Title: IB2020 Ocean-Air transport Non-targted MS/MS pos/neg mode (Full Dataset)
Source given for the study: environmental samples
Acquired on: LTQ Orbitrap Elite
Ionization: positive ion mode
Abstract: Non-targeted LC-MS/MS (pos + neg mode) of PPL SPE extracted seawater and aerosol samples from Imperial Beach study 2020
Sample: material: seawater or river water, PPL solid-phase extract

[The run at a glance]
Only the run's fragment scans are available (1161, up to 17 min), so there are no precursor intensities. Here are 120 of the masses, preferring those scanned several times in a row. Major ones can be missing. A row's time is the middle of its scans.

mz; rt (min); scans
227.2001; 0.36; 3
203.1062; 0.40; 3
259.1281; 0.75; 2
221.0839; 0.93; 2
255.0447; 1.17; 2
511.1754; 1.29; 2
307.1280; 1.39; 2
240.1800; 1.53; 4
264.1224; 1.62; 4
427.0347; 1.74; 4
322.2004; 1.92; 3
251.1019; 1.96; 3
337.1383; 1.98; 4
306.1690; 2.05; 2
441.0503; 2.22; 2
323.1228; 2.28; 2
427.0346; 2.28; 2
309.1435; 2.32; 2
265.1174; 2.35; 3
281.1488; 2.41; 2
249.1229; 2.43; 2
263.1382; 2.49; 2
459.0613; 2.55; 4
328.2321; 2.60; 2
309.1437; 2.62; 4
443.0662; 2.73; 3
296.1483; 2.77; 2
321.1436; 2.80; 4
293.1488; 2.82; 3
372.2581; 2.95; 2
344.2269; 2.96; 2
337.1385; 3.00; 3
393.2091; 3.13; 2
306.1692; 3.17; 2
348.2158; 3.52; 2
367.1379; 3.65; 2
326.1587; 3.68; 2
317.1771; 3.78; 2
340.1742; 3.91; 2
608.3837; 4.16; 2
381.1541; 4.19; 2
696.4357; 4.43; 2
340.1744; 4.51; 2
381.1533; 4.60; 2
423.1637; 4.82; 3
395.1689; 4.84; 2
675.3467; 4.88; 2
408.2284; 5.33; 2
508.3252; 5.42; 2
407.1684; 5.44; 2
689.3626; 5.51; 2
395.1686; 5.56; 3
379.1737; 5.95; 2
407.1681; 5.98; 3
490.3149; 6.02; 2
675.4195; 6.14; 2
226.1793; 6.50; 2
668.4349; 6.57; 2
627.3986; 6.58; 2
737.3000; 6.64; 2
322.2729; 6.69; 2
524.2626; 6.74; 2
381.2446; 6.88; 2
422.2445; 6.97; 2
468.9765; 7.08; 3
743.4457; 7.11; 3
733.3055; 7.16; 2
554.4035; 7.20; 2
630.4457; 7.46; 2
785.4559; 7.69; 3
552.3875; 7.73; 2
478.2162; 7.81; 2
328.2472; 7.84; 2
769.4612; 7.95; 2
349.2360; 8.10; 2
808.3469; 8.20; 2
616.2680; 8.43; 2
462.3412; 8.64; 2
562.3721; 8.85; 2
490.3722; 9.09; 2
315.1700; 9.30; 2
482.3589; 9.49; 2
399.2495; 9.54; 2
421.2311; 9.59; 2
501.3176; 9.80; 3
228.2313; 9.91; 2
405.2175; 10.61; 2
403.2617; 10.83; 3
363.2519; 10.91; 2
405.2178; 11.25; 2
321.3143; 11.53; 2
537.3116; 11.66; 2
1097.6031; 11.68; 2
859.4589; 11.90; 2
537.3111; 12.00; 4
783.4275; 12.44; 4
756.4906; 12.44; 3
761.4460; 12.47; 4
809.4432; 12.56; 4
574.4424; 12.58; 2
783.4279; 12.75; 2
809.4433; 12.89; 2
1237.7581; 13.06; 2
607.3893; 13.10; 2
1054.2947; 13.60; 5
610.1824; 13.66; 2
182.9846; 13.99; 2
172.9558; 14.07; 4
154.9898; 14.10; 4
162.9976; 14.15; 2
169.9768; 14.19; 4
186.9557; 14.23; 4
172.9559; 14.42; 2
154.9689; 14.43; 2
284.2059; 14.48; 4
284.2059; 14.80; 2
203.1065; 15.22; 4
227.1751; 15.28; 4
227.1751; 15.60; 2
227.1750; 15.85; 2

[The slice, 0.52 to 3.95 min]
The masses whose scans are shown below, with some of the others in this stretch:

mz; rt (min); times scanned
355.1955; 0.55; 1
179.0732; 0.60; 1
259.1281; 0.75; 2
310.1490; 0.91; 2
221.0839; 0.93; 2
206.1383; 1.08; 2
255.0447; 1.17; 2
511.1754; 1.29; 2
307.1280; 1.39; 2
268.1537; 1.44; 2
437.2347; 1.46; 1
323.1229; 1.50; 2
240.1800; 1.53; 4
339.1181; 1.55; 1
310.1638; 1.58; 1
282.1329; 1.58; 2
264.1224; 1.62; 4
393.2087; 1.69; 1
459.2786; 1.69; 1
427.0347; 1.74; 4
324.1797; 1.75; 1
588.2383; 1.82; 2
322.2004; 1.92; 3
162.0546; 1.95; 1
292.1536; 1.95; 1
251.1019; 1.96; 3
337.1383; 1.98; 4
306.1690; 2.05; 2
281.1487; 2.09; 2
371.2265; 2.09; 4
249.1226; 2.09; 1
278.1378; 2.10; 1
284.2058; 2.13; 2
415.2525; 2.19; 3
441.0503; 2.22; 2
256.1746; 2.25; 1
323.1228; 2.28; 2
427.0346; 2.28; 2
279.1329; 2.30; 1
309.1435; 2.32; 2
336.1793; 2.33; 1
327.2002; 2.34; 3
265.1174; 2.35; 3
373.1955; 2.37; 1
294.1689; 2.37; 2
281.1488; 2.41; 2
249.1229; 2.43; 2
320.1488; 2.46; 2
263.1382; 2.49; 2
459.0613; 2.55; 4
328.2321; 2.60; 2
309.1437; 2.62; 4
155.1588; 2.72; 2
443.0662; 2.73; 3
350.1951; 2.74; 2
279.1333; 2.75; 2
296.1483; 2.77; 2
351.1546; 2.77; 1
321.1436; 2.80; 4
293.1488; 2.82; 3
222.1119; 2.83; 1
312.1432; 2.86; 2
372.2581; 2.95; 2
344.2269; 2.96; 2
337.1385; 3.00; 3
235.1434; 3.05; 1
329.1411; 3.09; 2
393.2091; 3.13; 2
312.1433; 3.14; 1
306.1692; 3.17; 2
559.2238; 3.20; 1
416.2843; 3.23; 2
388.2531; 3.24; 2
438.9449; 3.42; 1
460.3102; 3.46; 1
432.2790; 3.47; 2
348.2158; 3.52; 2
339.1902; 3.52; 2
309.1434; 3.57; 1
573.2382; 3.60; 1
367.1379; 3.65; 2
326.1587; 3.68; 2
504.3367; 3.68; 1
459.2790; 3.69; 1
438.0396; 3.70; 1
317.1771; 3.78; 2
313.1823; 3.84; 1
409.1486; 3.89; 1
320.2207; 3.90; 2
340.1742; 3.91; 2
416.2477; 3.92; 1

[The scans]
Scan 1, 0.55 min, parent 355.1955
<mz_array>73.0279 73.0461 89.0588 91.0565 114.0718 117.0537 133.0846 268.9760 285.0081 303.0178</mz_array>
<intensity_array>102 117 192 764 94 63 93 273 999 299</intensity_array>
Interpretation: Best ion formula, uncertain: C15H31O9+. The call may need more than this one scan. Much of the strong signal is not assigned to this ion.

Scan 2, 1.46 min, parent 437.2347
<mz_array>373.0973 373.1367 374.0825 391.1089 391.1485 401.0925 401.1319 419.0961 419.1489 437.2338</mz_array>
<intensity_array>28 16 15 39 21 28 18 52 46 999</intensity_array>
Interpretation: The ion is C18H38NaO10+. This ion alone may not settle the call.

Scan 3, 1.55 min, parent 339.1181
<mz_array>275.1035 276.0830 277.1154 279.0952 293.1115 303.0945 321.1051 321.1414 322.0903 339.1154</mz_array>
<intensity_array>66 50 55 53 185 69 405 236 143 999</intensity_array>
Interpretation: Likely formula C15H18N2O7 ([M+H]+, ion C15H19N2O7+).
Peak formulas, by exact mass: 339.1154 precursor; 322.0903 C15H16NO7+ (loss of NH3); 321.1051 C15H17N2O6+ (loss of H2O); 293.1115 C14H17N2O5+ (loss of CH2O2); 279.0952 C13H15N2O5+ (loss of C2H4O2)

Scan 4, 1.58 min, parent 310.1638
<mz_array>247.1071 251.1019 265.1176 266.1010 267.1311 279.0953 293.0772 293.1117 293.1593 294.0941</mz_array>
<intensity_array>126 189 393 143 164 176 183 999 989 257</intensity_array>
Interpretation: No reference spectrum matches. No confident formula.

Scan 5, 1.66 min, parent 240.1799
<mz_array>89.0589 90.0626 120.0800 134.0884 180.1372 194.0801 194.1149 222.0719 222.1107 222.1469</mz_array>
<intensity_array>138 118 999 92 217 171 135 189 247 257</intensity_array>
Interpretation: The ion is C10H26NO5+. A better scan would help confirm this.

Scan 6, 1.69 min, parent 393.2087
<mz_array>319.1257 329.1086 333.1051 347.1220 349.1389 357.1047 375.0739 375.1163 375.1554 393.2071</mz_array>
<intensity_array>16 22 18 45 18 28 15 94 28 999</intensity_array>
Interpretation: The ion is C16H34NaO9+. This ion alone may not settle the call.

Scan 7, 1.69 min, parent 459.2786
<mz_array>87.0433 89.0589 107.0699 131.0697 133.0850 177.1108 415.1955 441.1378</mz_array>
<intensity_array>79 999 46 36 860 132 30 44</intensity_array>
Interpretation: [M+H]+ of C20H42O11, probably decaethylene glycol, OCCOCCOCCOCCOCCOCCOCCOCCOCCOCCO. Likely class: Organooxygen compounds.
Possible structures for C20H42O11 [M+H]+ (probability): decaethylene glycol, OCCOCCOCCOCCOCCOCCOCCOCCOCCOCCO, p=0.71; other, p=0.29
Peak formulas, by exact mass: 177.1108 C8H17O4+; 133.0850 C6H13O3+; 107.0699 C4H11O3+; 89.0589 C4H9O2+; 87.0433 C4H7O2+

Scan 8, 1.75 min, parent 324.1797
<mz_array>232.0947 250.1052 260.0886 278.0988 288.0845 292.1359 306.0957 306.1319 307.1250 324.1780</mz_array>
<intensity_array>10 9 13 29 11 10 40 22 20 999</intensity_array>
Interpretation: Best ion formula, uncertain: C17H26NO5+. The call may need more than this one scan.

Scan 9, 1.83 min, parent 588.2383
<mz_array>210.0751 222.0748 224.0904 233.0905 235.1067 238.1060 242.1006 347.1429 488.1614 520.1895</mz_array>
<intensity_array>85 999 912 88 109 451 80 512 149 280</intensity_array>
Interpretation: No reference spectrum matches. Formula candidates: C25H38N3O13+ 0.23.

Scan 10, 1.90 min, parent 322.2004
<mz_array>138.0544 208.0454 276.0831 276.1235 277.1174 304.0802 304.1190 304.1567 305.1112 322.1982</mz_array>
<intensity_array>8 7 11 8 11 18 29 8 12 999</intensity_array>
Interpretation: Best ion formula, uncertain: C18H28NO4+. A better scan would help confirm this.

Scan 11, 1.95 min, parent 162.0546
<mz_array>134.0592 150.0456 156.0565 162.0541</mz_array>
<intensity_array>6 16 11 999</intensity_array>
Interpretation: Best ion formula, uncertain: C9H8NO2+. A better scan would help confirm this.

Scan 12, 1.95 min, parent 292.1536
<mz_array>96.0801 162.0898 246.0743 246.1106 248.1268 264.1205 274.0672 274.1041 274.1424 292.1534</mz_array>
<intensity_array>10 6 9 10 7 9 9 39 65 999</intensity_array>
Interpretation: Best ion formula, uncertain: C16H22NO4+.
Peak formulas, by exact mass: 292.1534 precursor; 274.1424 C16H20NO3+ (loss of H2O); 264.1205 C14H18NO4+ (loss of C2H4); 248.1268 C14H18NO3+ (loss of C2H4O); 246.1106 C14H16NO3+ (loss of C2H6O); 162.0898 C10H12NO+; 96.0801 C6H10N+

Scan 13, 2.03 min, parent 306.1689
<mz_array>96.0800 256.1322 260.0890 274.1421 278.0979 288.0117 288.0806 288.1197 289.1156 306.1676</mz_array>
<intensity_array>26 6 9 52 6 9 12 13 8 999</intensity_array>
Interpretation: Best ion formula, uncertain: C17H24NO4+. A better scan would help confirm this.
Peak formulas, by exact mass: 306.1676 precursor; 274.1421 C16H20NO3+ (loss of CH4O); 256.1322 C16H18NO2+; 96.0800 C6H10N+

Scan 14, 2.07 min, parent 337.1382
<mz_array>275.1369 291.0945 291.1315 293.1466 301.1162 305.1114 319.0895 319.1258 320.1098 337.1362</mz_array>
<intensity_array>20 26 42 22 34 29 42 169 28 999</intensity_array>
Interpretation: Best ion formula, uncertain: C16H21N2O6+.

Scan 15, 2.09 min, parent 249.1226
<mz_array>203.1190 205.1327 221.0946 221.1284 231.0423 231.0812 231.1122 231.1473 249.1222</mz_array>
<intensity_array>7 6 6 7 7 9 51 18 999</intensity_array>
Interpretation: Likely formula C13H16N2O3 ([M+H]+, ion C13H17N2O3+).
Peak formulas, by exact mass: 249.1222 precursor; 231.1122 C13H15N2O2+ (loss of H2O); 205.1327 C12H17N2O+ (loss of CO2)

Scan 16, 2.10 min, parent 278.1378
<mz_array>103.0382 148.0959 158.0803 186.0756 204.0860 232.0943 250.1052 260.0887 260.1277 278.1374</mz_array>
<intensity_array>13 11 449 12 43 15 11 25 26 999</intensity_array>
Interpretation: Best ion formula, uncertain: C15H20NO4+.
Peak formulas, by exact mass: 278.1374 precursor; 158.0803 C7H12NO3+

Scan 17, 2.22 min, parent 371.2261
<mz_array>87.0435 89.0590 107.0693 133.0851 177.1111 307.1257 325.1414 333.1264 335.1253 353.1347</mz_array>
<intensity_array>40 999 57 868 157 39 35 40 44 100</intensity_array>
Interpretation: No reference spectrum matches. Formula candidates: C16H35O9+ 0.62. The first would be C16H34O9 as [M+H]+. Under C16H35O9+: fragment formulas: 177.1111 C8H17O4+, 133.0851 C6H13O3+, 107.0693 C4H11O3+, 89.0590 C4H9O2+, 87.0435 C4H7O2+.

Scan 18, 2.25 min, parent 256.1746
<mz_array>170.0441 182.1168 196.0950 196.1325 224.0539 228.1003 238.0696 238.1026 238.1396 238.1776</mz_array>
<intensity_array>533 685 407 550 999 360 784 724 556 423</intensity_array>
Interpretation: Best ion formula, uncertain: C10H26NO6+. This ion alone may not settle the call.

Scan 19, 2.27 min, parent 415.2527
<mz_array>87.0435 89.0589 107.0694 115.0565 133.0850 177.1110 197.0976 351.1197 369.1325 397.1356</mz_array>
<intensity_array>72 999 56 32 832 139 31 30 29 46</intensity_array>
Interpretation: Tentatively Nonaethylene glycol, OCCOCCOCCOCCOCCOCCOCCOCCOCCO (C18H38O10, [M+H]+). Likely class: Organooxygen compounds.
Possible structures for C18H38O10 [M+H]+ (probability): Nonaethylene glycol, OCCOCCOCCOCCOCCOCCOCCOCCOCCO, p=0.58; other, p=0.42
Peak formulas, by exact mass: 177.1110 C8H17O4+; 133.0850 C6H13O3+; 107.0694 C4H11O3+; 89.0589 C4H9O2+; 87.0435 C4H7O2+

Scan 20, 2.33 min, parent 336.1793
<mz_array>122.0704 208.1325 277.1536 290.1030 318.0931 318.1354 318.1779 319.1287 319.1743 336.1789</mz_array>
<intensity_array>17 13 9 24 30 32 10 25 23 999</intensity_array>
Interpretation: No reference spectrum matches. No confident formula. Fragments with one fitting formula: 122.0704 C6H8N3+.

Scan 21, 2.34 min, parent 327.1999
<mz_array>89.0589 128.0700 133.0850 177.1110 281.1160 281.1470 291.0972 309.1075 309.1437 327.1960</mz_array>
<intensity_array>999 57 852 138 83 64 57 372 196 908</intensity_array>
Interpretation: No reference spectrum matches. No confident formula. Fragments with one fitting formula: 133.0850 C6H13O3+, 128.0700 C6H10NO2+, 89.0589 C4H9O2+.

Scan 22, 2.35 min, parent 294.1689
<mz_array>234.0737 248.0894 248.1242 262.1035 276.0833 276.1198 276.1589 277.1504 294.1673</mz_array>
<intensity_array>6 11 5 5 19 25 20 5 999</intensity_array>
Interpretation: Reads as metal adduct ion. A better scan would help confirm this.

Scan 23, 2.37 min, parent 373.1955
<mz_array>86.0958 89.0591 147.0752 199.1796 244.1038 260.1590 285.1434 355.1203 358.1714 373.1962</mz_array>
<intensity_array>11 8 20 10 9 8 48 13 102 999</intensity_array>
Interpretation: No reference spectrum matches. Formula candidates: C17H29N2O7+ 0.42. Fragments with one fitting formula: 147.0752 C5H11N2O3+, 89.0591 C4H9O2+, 86.0958 C5H12N+.

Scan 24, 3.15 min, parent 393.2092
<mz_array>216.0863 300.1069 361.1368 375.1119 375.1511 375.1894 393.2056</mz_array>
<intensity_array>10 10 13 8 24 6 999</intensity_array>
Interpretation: Best ion formula, uncertain: C16H34NaO9+. This ion alone may not settle the call.

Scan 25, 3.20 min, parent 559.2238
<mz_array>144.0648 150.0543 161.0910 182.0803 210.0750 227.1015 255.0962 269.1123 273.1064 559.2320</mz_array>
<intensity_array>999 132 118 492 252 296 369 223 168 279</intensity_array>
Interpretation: Likely formula C23H34N4O12 ([M+H]+, ion C23H35N4O12+).
Peak formulas, by exact mass: 273.1064 C11H17N2O6+; 269.1123 C12H17N2O5+; 255.0962 C11H15N2O5+; 227.1015 C10H15N2O4+; 210.0750 C10H12NO4+; 182.0803 C9H12NO3+; 161.0910 C6H13N2O3+; 150.0543 C8H8NO2+; 144.0648 C6H10NO3+

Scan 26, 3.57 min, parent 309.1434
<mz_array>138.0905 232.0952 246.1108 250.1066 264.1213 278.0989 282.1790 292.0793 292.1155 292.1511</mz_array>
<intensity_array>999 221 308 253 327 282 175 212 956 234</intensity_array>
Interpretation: Likely formula C15H20N2O5 ([M+H]+, ion C15H21N2O5+). A better scan would help confirm this.
Possible structures for C15H20N2O5 [M+H]+ (probability): COC(=O)CC(N)C(=O)NC(Cc1ccccc1)C(=O)OC, p=0.10; other, p=0.90
Peak formulas, by exact mass: 292.1155 C15H18NO5+ (loss of NH3); 264.1213 C14H18NO4+ (loss of CH3NO); 250.1066 C13H16NO4+ (loss of C2H5NO); 246.1108 C14H16NO3+ (loss of CH5NO2); 232.0952 C13H14NO3+ (loss of C2H7NO2); 138.0905 C8H12NO+

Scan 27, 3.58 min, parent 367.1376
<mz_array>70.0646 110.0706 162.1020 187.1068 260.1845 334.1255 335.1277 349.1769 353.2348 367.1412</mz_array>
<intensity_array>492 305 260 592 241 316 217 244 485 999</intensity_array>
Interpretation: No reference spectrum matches. No confident formula. Fragments with one fitting formula: 162.1020 C9H12N3+, 110.0706 C5H8N3+, 70.0646 C4H8N+.

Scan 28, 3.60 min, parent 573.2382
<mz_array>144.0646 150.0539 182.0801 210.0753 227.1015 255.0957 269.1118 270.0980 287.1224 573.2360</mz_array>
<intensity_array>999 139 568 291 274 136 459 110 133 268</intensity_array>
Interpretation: The ion is C24H37N4O12+. Likely class: Carboxylic acids and derivatives.
Peak formulas, by exact mass: 573.2360 precursor; 287.1224 C12H19N2O6+; 270.0980 C15H14N2O3+•; 269.1118 C12H17N2O5+; 255.0957 C11H15N2O5+; 227.1015 C10H15N2O4+; 210.0753 C10H12NO4+; 182.0801 C9H12NO3+; 150.0539 C8H8NO2+; 144.0646 C6H10NO3+

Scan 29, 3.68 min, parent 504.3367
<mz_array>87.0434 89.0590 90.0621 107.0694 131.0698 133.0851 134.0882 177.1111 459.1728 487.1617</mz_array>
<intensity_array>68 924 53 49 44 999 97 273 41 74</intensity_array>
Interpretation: Tentatively CCOCCOCCOCCOCCOCCOCCOCCOCCOCCOCCO (C22H46O11, [M+NH4]+). Likely class: Organooxygen compounds.
Possible structures for C22H46O11 [M+NH4]+ (probability): CCOCCOCCOCCOCCOCCOCCOCCOCCOCCOCCO, p=0.62; OCCOCCOCCOCCOCCCCOCCOCCOCCOCCOCCO, p=0.03; other, p=0.35
Peak formulas, by exact mass: 177.1111 C8H17O4+; 133.0851 C6H13O3+; 131.0698 C6H11O3+; 107.0694 C4H11O3+; 89.0590 C4H9O2+; 87.0434 C4H7O2+

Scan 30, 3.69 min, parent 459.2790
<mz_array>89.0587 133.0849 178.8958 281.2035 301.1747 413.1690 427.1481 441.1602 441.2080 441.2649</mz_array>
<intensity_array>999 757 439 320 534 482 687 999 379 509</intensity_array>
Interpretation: Tentatively decaethylene glycol, OCCOCCOCCOCCOCCOCCOCCOCCOCCOCCO (C20H42O11, [M+H]+).

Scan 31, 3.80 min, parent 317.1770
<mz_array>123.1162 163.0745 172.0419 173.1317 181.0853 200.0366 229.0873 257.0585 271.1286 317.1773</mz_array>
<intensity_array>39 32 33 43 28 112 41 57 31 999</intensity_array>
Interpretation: Likely calcium adduct ion: CaC16H27N3O+.

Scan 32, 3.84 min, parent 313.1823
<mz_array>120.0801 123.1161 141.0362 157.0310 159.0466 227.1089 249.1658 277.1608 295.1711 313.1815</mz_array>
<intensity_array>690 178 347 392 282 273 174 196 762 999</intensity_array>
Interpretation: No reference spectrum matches. No confident formula. Neutral losses: H2O to 295.1711, 2 H2O to 277.1608, CH2O2 + H2O to 249.1658. Fragments with one fitting formula: 123.1161 C9H15+.

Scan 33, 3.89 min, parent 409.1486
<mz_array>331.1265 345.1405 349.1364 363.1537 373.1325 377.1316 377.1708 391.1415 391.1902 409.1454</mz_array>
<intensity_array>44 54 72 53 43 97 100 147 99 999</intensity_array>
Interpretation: Best ion formula, uncertain: C20H25O9+.

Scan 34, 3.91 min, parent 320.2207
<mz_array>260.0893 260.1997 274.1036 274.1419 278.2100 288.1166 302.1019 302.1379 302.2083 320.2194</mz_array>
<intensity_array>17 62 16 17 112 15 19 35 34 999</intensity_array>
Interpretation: Likely formula C19H29NO3 ([M+H]+, ion C19H30NO3+). A better scan would help confirm this.
Peak formulas, by exact mass: 320.2194 precursor; 278.2100 C17H28NO2+ (loss of C2H2O); 260.1997 C17H26NO+ (loss of C2H4O2)

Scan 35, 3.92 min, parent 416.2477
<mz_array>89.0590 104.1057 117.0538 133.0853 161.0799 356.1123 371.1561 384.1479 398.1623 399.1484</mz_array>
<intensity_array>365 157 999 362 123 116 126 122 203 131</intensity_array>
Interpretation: Tentatively COC(=O)COCCOCCOCCOCCOCCOCCOCCO or a related isomer (C17H34O10, [M+NH4]+).
Possible structures for C17H34O10 [M+NH4]+ (probability): COC(=O)COCCOCCOCCOCCOCCOCCOCCO, p=0.42; other, p=0.58
Peak formulas, by exact mass: 161.0799 C7H13O4+; 133.0853 C6H13O3+; 117.0538 C5H9O3+; 89.0590 C4H9O2+

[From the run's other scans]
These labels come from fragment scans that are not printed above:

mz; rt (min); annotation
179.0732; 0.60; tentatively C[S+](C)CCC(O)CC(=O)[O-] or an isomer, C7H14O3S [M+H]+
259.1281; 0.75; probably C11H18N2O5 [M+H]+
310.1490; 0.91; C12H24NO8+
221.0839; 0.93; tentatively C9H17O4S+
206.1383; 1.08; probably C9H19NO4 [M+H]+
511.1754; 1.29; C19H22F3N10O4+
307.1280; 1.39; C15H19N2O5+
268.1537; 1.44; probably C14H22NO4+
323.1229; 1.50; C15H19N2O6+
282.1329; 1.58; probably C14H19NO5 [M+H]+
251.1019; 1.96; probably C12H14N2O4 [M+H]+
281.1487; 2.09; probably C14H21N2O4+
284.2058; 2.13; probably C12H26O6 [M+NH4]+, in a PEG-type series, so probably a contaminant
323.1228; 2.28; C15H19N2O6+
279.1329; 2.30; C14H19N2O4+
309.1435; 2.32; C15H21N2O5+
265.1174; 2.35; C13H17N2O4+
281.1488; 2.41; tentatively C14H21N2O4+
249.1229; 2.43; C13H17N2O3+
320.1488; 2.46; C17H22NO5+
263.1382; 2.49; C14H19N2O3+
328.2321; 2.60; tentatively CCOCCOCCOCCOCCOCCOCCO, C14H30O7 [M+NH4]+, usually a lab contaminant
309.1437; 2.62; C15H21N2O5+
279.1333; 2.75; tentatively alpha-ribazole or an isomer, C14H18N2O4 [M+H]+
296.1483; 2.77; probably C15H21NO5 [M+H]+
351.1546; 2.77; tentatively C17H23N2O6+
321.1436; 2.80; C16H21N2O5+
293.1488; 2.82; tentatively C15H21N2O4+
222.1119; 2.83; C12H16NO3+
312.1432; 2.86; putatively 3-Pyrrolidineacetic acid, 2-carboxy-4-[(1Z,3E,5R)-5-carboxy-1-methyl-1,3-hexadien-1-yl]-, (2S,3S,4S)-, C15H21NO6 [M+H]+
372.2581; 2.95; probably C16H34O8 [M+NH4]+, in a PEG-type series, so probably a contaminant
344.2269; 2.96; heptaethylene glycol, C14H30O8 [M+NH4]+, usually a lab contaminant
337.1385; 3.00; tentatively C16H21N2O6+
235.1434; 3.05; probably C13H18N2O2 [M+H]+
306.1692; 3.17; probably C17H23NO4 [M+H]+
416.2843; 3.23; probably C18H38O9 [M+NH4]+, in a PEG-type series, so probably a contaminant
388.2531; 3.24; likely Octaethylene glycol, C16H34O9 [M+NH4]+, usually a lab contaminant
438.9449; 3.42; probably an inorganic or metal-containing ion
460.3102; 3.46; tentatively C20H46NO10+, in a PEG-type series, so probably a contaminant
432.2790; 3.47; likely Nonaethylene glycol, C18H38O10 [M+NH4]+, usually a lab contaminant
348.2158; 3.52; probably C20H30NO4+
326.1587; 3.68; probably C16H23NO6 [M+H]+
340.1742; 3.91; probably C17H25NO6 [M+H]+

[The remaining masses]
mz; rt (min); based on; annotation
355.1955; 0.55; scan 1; tentatively C15H31O9+ (the spectrum may be mixed)
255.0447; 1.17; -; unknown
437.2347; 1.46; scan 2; probably C18H38NaO10+
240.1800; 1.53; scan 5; probably C10H26NO5+
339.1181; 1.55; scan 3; probably C15H18N2O7 [M+H]+
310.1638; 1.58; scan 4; unknown
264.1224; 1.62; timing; probably [M+H-H2O]+ of the molecule that gives 282.1329 (C14H19NO5)
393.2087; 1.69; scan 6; probably C16H34NaO9+
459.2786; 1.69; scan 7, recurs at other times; likely decaethylene glycol, C20H42O11 [M+H]+, usually a lab contaminant (perhaps background, or a peak's tail)
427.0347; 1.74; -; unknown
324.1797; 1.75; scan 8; tentatively C17H26NO5+
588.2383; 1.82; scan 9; unknown
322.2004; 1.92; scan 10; tentatively C18H28NO4+
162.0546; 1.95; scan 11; tentatively C9H8NO2+
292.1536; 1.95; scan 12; tentatively C16H22NO4+
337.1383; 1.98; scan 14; tentatively C16H21N2O6+
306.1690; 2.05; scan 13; tentatively C17H24NO4+
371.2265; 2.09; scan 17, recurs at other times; unknown (perhaps background, or a peak's tail)
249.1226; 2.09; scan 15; probably C13H16N2O3 [M+H]+
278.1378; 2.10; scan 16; tentatively C15H20NO4+
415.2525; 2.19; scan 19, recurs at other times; tentatively Nonaethylene glycol, C18H38O10 [M+H]+, usually a lab contaminant (perhaps background, or a peak's tail)
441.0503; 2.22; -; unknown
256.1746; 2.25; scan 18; tentatively C10H26NO6+, in a PEG-type series, so probably a contaminant
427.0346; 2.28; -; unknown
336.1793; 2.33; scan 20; unknown
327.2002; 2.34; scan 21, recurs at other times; unknown (perhaps background, or a peak's tail)
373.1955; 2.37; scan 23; unknown
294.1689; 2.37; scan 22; probably a metal adduct ion
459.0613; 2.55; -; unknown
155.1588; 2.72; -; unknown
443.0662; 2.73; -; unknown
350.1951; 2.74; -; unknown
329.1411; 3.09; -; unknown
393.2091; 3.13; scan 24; tentatively C16H34NaO9+
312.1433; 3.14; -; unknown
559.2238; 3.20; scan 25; probably C23H34N4O12 [M+H]+
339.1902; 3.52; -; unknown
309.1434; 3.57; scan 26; probably C15H20N2O5 [M+H]+
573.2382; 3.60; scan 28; C24H37N4O12+
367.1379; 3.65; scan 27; unknown
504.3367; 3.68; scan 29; tentatively CCOCCOCCOCCOCCOCCOCCOCCOCCOCCOCCO, C22H46O11 [M+NH4]+, usually a lab contaminant
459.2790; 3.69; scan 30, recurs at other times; tentatively decaethylene glycol, C20H42O11 [M+H]+, usually a lab contaminant (perhaps background, or a peak's tail)
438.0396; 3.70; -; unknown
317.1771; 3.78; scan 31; probably a calcium adduct ion
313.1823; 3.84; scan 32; unknown
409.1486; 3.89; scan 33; tentatively C20H25O9+
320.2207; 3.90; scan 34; probably C19H29NO3 [M+H]+
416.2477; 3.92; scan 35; tentatively COC(=O)COCCOCCOCCOCCOCCOCCOCCO or an isomer, C17H34O10 [M+NH4]+, usually a lab contaminant

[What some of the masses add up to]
- At 1.58 min, 2 masses probably come from one molecule, C14H19NO5: 282.1329 [M+H]+ and 264.1224 [M+H-H2O]+.